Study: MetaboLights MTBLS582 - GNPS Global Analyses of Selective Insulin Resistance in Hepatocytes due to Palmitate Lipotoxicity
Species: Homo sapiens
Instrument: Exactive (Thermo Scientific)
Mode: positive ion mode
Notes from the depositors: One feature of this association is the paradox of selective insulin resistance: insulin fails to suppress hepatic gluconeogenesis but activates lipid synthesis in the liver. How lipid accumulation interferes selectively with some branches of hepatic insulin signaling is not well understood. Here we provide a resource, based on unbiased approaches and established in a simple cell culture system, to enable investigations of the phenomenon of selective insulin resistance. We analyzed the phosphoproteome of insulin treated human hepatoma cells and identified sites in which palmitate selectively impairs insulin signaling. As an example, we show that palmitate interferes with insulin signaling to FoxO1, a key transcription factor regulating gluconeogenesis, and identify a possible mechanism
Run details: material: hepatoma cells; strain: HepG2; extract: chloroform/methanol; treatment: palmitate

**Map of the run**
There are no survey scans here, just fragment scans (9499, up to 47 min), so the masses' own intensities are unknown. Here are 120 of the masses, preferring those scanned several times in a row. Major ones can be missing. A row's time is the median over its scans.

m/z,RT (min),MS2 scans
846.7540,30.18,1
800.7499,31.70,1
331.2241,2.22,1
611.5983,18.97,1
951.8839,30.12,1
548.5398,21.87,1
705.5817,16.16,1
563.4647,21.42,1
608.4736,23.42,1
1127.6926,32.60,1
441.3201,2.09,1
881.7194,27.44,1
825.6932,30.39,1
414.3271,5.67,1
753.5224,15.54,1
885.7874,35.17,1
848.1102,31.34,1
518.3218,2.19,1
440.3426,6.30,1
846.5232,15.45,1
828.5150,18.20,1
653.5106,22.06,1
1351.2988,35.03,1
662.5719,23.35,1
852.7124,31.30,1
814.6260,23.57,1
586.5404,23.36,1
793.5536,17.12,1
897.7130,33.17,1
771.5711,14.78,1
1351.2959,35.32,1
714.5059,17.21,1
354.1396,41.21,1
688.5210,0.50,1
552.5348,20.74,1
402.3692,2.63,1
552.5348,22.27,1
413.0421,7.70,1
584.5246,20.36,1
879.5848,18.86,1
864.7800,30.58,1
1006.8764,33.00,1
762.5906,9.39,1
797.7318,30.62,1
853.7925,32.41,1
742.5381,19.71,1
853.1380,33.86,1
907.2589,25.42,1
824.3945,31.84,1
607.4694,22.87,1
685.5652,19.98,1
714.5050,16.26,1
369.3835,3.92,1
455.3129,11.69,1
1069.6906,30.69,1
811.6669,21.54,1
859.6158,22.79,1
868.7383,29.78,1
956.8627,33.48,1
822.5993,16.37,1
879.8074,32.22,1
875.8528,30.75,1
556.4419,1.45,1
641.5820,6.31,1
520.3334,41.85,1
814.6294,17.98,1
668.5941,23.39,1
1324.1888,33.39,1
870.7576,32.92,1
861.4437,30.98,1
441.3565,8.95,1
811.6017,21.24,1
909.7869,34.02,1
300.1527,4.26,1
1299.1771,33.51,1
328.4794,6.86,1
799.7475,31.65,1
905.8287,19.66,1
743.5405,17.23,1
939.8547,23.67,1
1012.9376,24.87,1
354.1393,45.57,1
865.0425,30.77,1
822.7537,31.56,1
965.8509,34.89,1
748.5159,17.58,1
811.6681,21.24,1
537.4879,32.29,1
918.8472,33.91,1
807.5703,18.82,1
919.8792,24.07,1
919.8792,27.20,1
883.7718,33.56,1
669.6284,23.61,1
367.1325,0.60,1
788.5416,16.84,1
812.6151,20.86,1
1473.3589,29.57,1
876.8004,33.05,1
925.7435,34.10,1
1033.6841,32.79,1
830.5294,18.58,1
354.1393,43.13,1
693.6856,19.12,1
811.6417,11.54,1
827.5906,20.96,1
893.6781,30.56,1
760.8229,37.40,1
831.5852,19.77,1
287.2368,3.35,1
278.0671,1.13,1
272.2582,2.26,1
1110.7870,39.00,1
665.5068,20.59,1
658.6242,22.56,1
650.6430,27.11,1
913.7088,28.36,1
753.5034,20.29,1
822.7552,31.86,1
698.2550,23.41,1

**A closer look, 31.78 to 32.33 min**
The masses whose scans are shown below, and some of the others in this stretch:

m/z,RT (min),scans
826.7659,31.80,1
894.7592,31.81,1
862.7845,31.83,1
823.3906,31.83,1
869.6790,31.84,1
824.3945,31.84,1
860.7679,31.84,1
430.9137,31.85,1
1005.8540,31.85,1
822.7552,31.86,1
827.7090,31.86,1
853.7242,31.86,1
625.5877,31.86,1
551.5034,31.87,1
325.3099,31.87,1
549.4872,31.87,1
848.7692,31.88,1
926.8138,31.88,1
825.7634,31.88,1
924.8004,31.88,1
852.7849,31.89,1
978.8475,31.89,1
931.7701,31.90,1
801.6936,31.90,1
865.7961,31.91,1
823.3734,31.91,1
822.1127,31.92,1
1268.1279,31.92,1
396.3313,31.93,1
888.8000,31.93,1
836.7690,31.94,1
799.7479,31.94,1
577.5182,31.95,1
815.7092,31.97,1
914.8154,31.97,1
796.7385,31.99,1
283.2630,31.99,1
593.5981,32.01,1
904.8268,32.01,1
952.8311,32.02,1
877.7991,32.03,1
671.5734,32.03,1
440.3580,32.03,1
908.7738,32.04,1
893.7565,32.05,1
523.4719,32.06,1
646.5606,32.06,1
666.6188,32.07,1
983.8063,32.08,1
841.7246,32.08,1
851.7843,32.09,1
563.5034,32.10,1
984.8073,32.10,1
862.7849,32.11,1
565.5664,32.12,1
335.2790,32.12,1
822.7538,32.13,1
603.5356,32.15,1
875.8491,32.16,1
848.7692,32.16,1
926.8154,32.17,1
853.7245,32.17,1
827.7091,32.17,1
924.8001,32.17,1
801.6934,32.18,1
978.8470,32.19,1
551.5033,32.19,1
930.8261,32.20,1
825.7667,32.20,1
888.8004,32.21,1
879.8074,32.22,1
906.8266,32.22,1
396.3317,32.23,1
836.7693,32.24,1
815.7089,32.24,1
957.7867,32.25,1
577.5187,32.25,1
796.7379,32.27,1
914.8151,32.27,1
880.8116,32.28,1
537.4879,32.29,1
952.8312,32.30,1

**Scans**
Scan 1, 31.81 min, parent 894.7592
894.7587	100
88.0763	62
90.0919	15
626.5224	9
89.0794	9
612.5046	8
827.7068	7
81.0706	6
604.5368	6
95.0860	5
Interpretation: Tentative composition C56H102NaO6+. What was isolated is the M+1 isotope of that ion.

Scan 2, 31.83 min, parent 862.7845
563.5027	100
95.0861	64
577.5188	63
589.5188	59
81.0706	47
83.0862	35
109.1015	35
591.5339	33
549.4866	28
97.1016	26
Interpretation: [M+NH4]+ of TG 51:2, C54H100O6 (rule-based lipid annotation).
Fragment ions: 109.1015 C8H13+; 97.1016 C7H13+; 95.0861 C7H11+; 83.0862 C6H11+; 81.0706 C6H9+

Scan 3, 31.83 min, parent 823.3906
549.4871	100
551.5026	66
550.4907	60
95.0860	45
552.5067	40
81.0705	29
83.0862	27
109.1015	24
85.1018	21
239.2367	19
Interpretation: Fragments with one fitting formula: 109.1015 C8H13+, 95.0860 C7H11+, 85.1018 C6H13+, 83.0862 C6H11+, 81.0705 C6H9+.

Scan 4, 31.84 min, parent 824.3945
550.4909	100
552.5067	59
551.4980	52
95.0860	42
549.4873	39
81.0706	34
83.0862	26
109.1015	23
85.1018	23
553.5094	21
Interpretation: Fragments with one fitting formula: 109.1015 C8H13+, 95.0860 C7H11+, 85.1018 C6H13+, 83.0862 C6H11+, 81.0706 C6H9+.

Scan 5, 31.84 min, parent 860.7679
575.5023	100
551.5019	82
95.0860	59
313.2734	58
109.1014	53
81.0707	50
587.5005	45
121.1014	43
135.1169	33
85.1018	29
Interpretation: [M+NH4]+ of TG 51:3, C54H98O6 (rule-based lipid annotation).
Fragment ions: 135.1169 C10H15+; 121.1014 C9H13+; 109.1014 C8H13+; 95.0860 C7H11+; 85.1018 C6H13+; 81.0707 C6H9+

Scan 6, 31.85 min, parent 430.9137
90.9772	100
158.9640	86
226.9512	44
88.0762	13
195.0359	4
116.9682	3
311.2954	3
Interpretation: Likely salt cluster ion.

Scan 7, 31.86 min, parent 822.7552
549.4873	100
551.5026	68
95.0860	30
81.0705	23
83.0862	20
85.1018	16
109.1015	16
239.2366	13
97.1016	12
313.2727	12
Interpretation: Lipid: TG 48:1 (C51H96O6, [M+NH4]+).
Fragment ions: 109.1015 C8H13+; 97.1016 C7H13+; 95.0860 C7H11+; 85.1018 C6H13+; 83.0862 C6H11+; 81.0705 C6H9+

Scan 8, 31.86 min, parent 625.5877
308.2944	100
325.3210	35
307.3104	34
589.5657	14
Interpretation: Ion formula C38H77N2O4+; adduct and structure open.

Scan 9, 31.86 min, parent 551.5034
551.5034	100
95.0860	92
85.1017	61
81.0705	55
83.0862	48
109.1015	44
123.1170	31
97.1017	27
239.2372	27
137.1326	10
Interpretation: Tentative composition C35H67O4+.
Fragment ions: 551.5034 precursor; 239.2372 C16H31O+; 137.1326 C10H17+; 123.1170 C9H15+; 109.1015 C8H13+; 97.1017 C7H13+; 95.0860 C7H11+; 85.1017 C6H13+; 83.0862 C6H11+; 81.0705 C6H9+

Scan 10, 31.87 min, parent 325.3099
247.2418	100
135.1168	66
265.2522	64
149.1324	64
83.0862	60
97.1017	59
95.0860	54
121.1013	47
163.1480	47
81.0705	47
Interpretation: Fragments with one fitting formula: 121.1013 C9H13+, 97.1017 C7H13+, 95.0860 C7H11+, 83.0862 C6H11+, 81.0705 C6H9+.

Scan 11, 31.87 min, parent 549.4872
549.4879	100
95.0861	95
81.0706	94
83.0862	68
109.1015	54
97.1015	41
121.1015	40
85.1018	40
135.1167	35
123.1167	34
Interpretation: Likely formula C35H66O5 ([M+H-H2O]+, ion C35H65O4+). Likely class: Glycerolipids.
Fragment ions: 549.4879 precursor; 135.1167 C10H15+; 123.1167 C9H15+; 121.1015 C9H13+; 109.1015 C8H13+; 97.1015 C7H13+; 95.0861 C7H11+; 85.1018 C6H13+; 83.0862 C6H11+; 81.0706 C6H9+

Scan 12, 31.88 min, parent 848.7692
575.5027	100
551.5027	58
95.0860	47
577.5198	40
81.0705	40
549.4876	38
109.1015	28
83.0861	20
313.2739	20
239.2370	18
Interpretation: triacylglycerol; TG 50:2; C53H98O6; [M+NH4]+.
Fragment ions: 577.5198 C37H69O4+; 313.2739 C19H37O3+; 239.2370 C16H31O+; 109.1015 C8H13+; 95.0860 C7H11+; 83.0861 C6H11+; 81.0705 C6H9+

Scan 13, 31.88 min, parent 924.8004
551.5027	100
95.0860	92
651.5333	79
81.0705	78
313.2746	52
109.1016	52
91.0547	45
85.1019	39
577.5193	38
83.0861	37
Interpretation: [M+NH4]+ of TG 56:6, C59H102O6 (rule-based lipid annotation). Only the total of carbons and double bonds is known.
Fragment ions: 577.5193 C37H69O4+; 313.2746 C19H37O3+; 109.1016 C8H13+; 95.0860 C7H11+; 91.0547 C7H7+; 85.1019 C6H13+; 83.0861 C6H11+; 81.0705 C6H9+

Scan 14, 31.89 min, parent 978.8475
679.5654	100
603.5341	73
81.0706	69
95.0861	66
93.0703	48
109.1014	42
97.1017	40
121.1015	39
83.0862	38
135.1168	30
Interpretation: triacylglycerol; TG 60:7; C63H108O6; [M+NH4]+.
Fragment ions: 135.1168 C10H15+; 121.1015 C9H13+; 109.1014 C8H13+; 97.1017 C7H13+; 95.0861 C7H11+; 93.0703 C7H9+; 83.0862 C6H11+; 81.0706 C6H9+

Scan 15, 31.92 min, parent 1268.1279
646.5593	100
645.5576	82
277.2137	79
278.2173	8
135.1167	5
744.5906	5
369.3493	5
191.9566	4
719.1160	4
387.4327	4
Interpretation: Tentative composition C86H148NaO4+. This ion alone may not settle the call. Some main peaks are unassigned, so the spectrum may be mixed.

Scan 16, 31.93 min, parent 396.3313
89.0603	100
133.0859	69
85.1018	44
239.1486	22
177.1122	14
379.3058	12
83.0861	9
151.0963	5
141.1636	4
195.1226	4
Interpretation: Likely formula C20H42O6 ([M+NH4]+, ion C20H46NO6+). Likely class: Organooxygen compounds.
Ranked candidates for C20H42O6 [M+NH4]+: 2-[2-[2-[2-(2-decoxyethoxy)ethoxy]ethoxy]ethoxy]ethanol, CCCCCCCCCCOCCOCCOCCOCCOCCO: 0.52; CCCCC(C)CCCCOCCOCCOCCOCCOCCO: 0.06; CCCCCCC(C)CCOCCOCCOCCOCCOCCO: 0.05; CC(C)CCCCCCCOCCOCCOCCOCCOCCO: 0.04; CCCCCC(C)CCCOCCOCCOCCOCCOCCO: 0.04; something else: 0.29
Fragment ions: 379.3058 C20H43O6+; 177.1122 C8H17O4+; 151.0963 C6H15O4+; 141.1636 C10H21+; 133.0859 C6H13O3+; 89.0603 C4H9O2+; 85.1018 C6H13+; 83.0861 C6H11+

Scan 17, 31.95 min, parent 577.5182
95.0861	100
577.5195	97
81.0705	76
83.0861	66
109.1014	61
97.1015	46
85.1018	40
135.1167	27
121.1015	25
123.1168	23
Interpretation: Ion formula C37H69O4+; adduct and structure open. Likely class: Glycerolipids.
Fragment ions: 577.5195 precursor; 135.1167 C10H15+; 123.1168 C9H15+; 121.1015 C9H13+; 109.1014 C8H13+; 97.1015 C7H13+; 95.0861 C7H11+; 85.1018 C6H13+; 83.0861 C6H11+; 81.0705 C6H9+

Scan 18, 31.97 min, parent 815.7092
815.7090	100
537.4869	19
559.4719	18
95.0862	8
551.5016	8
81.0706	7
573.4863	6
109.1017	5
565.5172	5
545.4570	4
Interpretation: Tentative composition C50H96NaO6+.
Fragment ions: 815.7090 precursor; 573.4863 C35H66NaO4+; 565.5172 C34H70NaO4+; 559.4719 C34H64NaO4+; 551.5016 C33H68NaO4+; 545.4570 C33H62NaO4+; 537.4869 C32H66NaO4+; 109.1017 C8H13+; 95.0862 C7H11+; 81.0706 C6H9+

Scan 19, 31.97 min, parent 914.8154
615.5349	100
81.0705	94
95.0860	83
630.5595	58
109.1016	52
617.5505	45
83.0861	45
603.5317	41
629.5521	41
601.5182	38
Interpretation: [M+NH4]+ of TG 55:4, C58H104O6 (rule-based lipid annotation). Sum composition; the individual chains are not resolved.
Fragment ions: 630.5595 C41H74O4+•; 629.5521 C41H73O4+; 109.1016 C8H13+; 95.0860 C7H11+; 83.0861 C6H11+; 81.0705 C6H9+

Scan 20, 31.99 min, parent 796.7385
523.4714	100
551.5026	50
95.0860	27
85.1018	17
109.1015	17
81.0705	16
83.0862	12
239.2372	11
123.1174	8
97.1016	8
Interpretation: triacylglycerol; TG 46:0; C49H94O6; [M+NH4]+.
Fragment ions: 239.2372 C16H31O+; 123.1174 C9H15+; 109.1015 C8H13+; 97.1016 C7H13+; 95.0860 C7H11+; 85.1018 C6H13+; 83.0862 C6H11+; 81.0705 C6H9+

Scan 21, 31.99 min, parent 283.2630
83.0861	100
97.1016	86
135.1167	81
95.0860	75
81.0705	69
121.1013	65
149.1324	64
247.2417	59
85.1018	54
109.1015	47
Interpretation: Ion formula C18H35O2+; adduct and structure open.
Fragment ions: 149.1324 C11H17+; 135.1167 C10H15+; 121.1013 C9H13+; 109.1015 C8H13+; 97.1016 C7H13+; 95.0860 C7H11+; 85.1018 C6H13+; 83.0861 C6H11+; 81.0705 C6H9+

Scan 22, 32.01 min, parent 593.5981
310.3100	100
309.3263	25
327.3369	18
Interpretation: Tentative composition C38H77N2O2+. This spectrum alone may not be enough to confirm it.

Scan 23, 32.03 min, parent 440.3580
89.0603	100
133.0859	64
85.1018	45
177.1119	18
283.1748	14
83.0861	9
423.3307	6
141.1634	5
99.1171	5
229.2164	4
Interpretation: Likely formula C22H46O7 ([M+NH4]+, ion C22H50NO7+). Likely class: Organooxygen compounds.
Ranked candidates for C22H46O7 [M+NH4]+: CCCCCCCCCCOCCOCCOCCOCCOCCOCCO: 0.45; CC(C)CCCCCCCOCCOCCOCCOCCOCCOCCO: 0.06; something else: 0.49
Fragment ions: 229.2164 C14H29O2+; 177.1119 C8H17O4+; 141.1634 C10H21+; 133.0859 C6H13O3+; 99.1171 C7H15+; 89.0603 C4H9O2+; 85.1018 C6H13+; 83.0861 C6H11+

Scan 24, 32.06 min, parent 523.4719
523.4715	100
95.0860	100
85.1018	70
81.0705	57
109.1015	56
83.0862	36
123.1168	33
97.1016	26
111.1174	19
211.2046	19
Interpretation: Tentative composition C33H63O4+.
Fragment ions: 523.4715 precursor; 123.1168 C9H15+; 111.1174 C8H15+; 109.1015 C8H13+; 97.1016 C7H13+; 95.0860 C7H11+; 85.1018 C6H13+; 83.0862 C6H11+; 81.0705 C6H9+

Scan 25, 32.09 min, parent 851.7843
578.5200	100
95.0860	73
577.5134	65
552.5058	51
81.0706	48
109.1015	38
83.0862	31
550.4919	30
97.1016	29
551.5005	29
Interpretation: Fragments with one fitting formula: 109.1015 C8H13+, 97.1016 C7H13+, 95.0860 C7H11+, 83.0862 C6H11+, 81.0706 C6H9+.

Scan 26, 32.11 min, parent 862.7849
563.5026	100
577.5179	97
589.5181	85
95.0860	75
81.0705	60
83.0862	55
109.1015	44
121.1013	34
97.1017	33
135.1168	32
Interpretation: Lipid: TG 51:2 (C54H100O6, [M+NH4]+).
Fragment ions: 135.1168 C10H15+; 121.1013 C9H13+; 109.1015 C8H13+; 97.1017 C7H13+; 95.0860 C7H11+; 83.0862 C6H11+; 81.0705 C6H9+

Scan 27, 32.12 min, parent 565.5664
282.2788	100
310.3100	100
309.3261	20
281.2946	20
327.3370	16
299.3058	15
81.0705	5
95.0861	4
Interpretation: Ion formula C36H73N2O2+; adduct and structure open.

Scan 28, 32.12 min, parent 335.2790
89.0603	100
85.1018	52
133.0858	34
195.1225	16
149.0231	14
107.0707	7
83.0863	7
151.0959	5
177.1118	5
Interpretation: Likely formula C18H38O5 ([M+H]+, ion C18H39O5+). Likely class: Organooxygen compounds.
Fragment ions: 195.1225 C8H19O5+; 107.0707 C4H11O3+; 85.1018 C6H13+; 83.0863 C6H11+

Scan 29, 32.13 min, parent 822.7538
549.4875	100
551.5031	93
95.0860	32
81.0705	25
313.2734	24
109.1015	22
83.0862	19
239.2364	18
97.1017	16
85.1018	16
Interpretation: [M+NH4]+ of TG 48:1, C51H96O6 (rule-based lipid annotation).
Fragment ions: 109.1015 C8H13+; 97.1017 C7H13+; 95.0860 C7H11+; 85.1018 C6H13+; 83.0862 C6H11+; 81.0705 C6H9+

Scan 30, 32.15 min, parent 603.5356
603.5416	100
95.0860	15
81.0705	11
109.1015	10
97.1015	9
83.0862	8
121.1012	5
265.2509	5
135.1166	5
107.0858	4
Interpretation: The ion is best explained as C39H71O4+.
Fragment ions: 603.5416 precursor; 135.1166 C10H15+; 121.1012 C9H13+; 109.1015 C8H13+; 107.0858 C8H11+; 97.1015 C7H13+; 95.0860 C7H11+; 83.0862 C6H11+; 81.0705 C6H9+

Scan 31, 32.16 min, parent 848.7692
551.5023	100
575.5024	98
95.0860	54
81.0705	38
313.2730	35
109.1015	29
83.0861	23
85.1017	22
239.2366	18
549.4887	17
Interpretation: [M+NH4]+ of TG 50:2, C53H98O6 (rule-based lipid annotation). Sum composition; the individual chains are not resolved.
Fragment ions: 549.4887 C35H65O4+; 109.1015 C8H13+; 95.0860 C7H11+; 85.1017 C6H13+; 83.0861 C6H11+; 81.0705 C6H9+

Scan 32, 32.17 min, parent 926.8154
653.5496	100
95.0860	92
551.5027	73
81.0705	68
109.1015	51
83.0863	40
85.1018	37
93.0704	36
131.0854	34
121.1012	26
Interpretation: Lipid: TG 56:5 (C59H104O6, [M+NH4]+). Only the total of carbons and double bonds is known.
Fragment ions: 131.0854 C10H11+; 121.1012 C9H13+; 109.1015 C8H13+; 95.0860 C7H11+; 93.0704 C7H9+; 85.1018 C6H13+; 83.0863 C6H11+; 81.0705 C6H9+

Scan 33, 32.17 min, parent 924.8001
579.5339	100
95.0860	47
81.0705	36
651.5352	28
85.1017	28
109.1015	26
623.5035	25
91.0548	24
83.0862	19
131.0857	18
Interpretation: [M+NH4]+ of TG 56:6, C59H102O6 (rule-based lipid annotation).
Fragment ions: 651.5352 C43H71O4+; 131.0857 C10H11+; 109.1015 C8H13+; 95.0860 C7H11+; 91.0548 C7H7+; 85.1017 C6H13+; 83.0862 C6H11+; 81.0705 C6H9+

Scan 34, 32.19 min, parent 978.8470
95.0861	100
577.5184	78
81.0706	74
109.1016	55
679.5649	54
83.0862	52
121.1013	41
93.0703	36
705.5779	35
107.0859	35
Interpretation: Tentative composition C63H112NO6+.
Fragment ions: 121.1013 C9H13+; 109.1016 C8H13+; 107.0859 C8H11+; 95.0861 C7H11+; 93.0703 C7H9+; 83.0862 C6H11+; 81.0706 C6H9+

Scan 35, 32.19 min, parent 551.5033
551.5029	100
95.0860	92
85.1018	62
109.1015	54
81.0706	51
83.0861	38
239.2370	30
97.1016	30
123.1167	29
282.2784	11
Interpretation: Ion formula C35H67O4+; adduct and structure open. Likely class: Glycerolipids.
Fragment ions: 551.5029 precursor; 239.2370 C16H31O+; 123.1167 C9H15+; 109.1015 C8H13+; 97.1016 C7H13+; 95.0860 C7H11+; 85.1018 C6H13+; 83.0861 C6H11+; 81.0706 C6H9+

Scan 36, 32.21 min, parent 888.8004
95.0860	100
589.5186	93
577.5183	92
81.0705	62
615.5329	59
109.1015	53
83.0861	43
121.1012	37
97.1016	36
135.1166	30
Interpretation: Level 3: TG 53:3 | C56H102O6 | [M+NH4]+. Only the total of carbons and double bonds is known.
Fragment ions: 135.1166 C10H15+; 121.1012 C9H13+; 109.1015 C8H13+; 97.1016 C7H13+; 95.0860 C7H11+; 83.0861 C6H11+; 81.0705 C6H9+

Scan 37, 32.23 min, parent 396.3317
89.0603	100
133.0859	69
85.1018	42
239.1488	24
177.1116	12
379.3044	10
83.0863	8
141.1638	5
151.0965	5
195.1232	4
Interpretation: Likely formula C20H42O6 ([M+NH4]+, ion C20H46NO6+).
Ranked candidates for C20H42O6 [M+NH4]+: 2-[2-[2-[2-(2-decoxyethoxy)ethoxy]ethoxy]ethoxy]ethanol, CCCCCCCCCCOCCOCCOCCOCCOCCO: 0.52; CCCCC(C)CCCCOCCOCCOCCOCCOCCO: 0.06; CCCCCCC(C)CCOCCOCCOCCOCCOCCO: 0.05; CC(C)CCCCCCCOCCOCCOCCOCCOCCO: 0.04; CCCCCC(C)CCCOCCOCCOCCOCCOCCO: 0.04; something else: 0.29
Fragment ions: 151.0965 C6H15O4+; 141.1638 C10H21+; 133.0859 C6H13O3+; 89.0603 C4H9O2+; 85.1018 C6H13+; 83.0863 C6H11+

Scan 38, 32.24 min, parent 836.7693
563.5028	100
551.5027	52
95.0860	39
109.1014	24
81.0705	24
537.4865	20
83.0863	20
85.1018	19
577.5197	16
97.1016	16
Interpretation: Lipid: TG 49:1 (C52H98O6, [M+NH4]+).
Fragment ions: 577.5197 C37H69O4+; 109.1014 C8H13+; 97.1016 C7H13+; 95.0860 C7H11+; 85.1018 C6H13+; 83.0863 C6H11+; 81.0705 C6H9+

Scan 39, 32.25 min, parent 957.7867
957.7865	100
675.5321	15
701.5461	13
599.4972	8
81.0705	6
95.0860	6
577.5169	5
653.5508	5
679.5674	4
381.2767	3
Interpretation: Ion formula C61H106NaO6+; adduct and structure open. Likely class: Glycerolipids.
Fragment ions: 957.7865 precursor; 577.5169 C35H70NaO4+; 381.2767 C24H38NaO2+; 95.0860 C7H11+; 81.0705 C6H9+

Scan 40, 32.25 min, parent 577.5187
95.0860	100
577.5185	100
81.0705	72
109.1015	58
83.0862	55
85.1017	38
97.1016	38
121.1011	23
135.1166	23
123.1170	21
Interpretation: Ion formula C37H69O4+; adduct and structure open.
Fragment ions: 577.5185 precursor; 135.1166 C10H15+; 123.1170 C9H15+; 121.1011 C9H13+; 109.1015 C8H13+; 97.1016 C7H13+; 95.0860 C7H11+; 85.1017 C6H13+; 83.0862 C6H11+; 81.0705 C6H9+

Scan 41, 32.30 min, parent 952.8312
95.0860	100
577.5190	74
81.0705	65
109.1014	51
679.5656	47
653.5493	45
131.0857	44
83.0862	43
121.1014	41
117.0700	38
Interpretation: [M+NH4]+ of TG 58:6, C61H106O6 (rule-based lipid annotation).
Fragment ions: 131.0857 C10H11+; 121.1014 C9H13+; 117.0700 C9H9+; 109.1014 C8H13+; 95.0860 C7H11+; 83.0862 C6H11+; 81.0705 C6H9+

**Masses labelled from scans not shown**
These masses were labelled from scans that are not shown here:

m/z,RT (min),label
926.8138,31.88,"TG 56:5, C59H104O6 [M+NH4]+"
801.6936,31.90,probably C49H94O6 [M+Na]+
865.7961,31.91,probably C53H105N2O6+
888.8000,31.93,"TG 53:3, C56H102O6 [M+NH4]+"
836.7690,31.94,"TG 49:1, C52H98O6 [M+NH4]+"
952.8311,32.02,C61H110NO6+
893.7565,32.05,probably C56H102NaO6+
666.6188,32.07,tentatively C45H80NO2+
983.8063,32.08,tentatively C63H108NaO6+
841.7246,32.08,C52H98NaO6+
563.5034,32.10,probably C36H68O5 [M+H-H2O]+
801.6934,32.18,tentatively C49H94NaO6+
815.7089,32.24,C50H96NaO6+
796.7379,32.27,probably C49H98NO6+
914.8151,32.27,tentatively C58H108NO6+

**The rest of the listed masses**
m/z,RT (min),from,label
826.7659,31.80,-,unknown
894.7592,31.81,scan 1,perhaps an isotope peak of C56H102NaO6+
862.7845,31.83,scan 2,"TG 51:2, C54H100O6 [M+NH4]+"
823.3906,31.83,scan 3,unknown
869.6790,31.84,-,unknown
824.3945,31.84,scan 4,unknown
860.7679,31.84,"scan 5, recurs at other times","TG 51:3, C54H98O6 [M+NH4]+ (perhaps background, or a peak's tail)"
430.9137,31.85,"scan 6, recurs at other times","probably a salt cluster ion (perhaps background, or a peak's tail)"
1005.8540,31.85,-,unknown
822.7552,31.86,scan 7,"TG 48:1, C51H96O6 [M+NH4]+"
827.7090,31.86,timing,probably [M+Na]+ of the molecule that gives 822.7552 (TG 48:1)
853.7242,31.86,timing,probably [M+Na]+ of the molecule that gives 848.7692 (TG 50:2)
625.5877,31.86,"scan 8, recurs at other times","probably C38H77N2O4+ (perhaps background, or a peak's tail)"
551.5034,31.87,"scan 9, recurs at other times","tentatively C35H67O4+ (perhaps background, or a peak's tail)"
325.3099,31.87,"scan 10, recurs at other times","unknown (perhaps background, or a peak's tail)"
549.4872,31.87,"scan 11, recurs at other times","probably C35H66O5 [M+H-H2O]+ (perhaps background, or a peak's tail)"
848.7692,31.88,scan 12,"TG 50:2, C53H98O6 [M+NH4]+"
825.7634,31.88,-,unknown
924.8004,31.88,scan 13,"TG 56:6, C59H102O6 [M+NH4]+"
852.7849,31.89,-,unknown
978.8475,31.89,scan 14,"TG 60:7, C63H108O6 [M+NH4]+"
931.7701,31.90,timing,probably [M+Na]+ of the molecule that gives 926.8138 (TG 56:5)
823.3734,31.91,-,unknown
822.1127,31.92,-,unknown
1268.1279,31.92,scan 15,tentatively C86H148NaO4+ (the spectrum may be mixed)
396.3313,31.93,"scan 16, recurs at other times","probably C20H42O6 [M+NH4]+ (perhaps background, or a peak's tail)"
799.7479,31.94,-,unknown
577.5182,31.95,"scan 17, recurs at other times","C37H69O4+ (perhaps background, or a peak's tail)"
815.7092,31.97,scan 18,tentatively C50H96NaO6+
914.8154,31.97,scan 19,"TG 55:4, C58H104O6 [M+NH4]+"
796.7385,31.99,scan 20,"TG 46:0, C49H94O6 [M+NH4]+"
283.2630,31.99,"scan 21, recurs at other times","C18H35O2+ (perhaps background, or a peak's tail)"
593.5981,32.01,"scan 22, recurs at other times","tentatively C38H77N2O2+ (perhaps background, or a peak's tail)"
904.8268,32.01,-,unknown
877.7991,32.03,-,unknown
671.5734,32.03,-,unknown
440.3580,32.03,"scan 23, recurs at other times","probably C22H46O7 [M+NH4]+ (perhaps background, or a peak's tail)"
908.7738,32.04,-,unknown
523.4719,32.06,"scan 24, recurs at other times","tentatively C33H63O4+ (perhaps background, or a peak's tail)"
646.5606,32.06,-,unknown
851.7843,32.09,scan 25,unknown
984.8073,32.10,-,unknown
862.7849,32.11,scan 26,"TG 51:2, C54H100O6 [M+NH4]+"
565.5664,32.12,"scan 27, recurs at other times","probably C36H73N2O2+ (perhaps background, or a peak's tail)"
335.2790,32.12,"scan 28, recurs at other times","probably C18H38O5 [M+H]+ (perhaps background, or a peak's tail)"
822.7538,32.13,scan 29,"TG 48:1, C51H96O6 [M+NH4]+"
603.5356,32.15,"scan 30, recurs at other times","C39H71O4+ (perhaps background, or a peak's tail)"
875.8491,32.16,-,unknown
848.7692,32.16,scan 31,"TG 50:2, C53H98O6 [M+NH4]+"
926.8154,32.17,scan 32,"TG 56:5, C59H104O6 [M+NH4]+"
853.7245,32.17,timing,probably [M+Na]+ of the molecule that gives 848.7692 (TG 50:2)
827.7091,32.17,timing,probably [M+Na]+ of the molecule that gives 822.7538 (TG 48:1)
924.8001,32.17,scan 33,"TG 56:6, C59H102O6 [M+NH4]+"
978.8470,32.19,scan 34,tentatively C63H112NO6+
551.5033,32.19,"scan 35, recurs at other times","C35H67O4+ (perhaps background, or a peak's tail)"
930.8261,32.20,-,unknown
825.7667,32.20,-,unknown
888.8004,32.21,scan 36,"TG 53:3, C56H102O6 [M+NH4]+"
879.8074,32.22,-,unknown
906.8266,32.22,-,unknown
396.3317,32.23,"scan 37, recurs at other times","probably C20H42O6 [M+NH4]+ (perhaps background, or a peak's tail)"
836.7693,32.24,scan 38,"TG 49:1, C52H98O6 [M+NH4]+"
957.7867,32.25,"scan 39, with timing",probably [M+Na]+ of the molecule that gives 952.8312 (TG 58:6)
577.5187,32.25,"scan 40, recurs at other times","C37H69O4+ (perhaps background, or a peak's tail)"
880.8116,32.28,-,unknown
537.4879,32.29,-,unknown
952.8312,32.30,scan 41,"TG 58:6, C61H106O6 [M+NH4]+"

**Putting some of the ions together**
- At 31.86 min, 2 masses probably come from one molecule, TG 48:1 (C51H96O6): 822.7552 [M+NH4]+ and 827.7090 [M+Na]+.
- At 31.88 min, 2 masses probably come from one molecule, TG 50:2 (C53H98O6): 848.7692 [M+NH4]+ and 853.7242 [M+Na]+.
- At 31.88 min, 2 masses probably come from one molecule, TG 56:5 (C59H104O6): 926.8138 [M+NH4]+ and 931.7701 [M+Na]+.
- At 32.13 min, 2 masses probably come from one molecule, TG 48:1 (C51H96O6): 822.7538 [M+NH4]+ and 827.7091 [M+Na]+.
- At 32.16 min, 2 masses probably come from one molecule, TG 50:2 (C53H98O6): 848.7692 [M+NH4]+ and 853.7245 [M+Na]+.
- At 32.30 min, 2 masses probably come from one molecule, TG 58:6 (C61H106O6): 952.8312 [M+NH4]+ and 957.7867 [M+Na]+.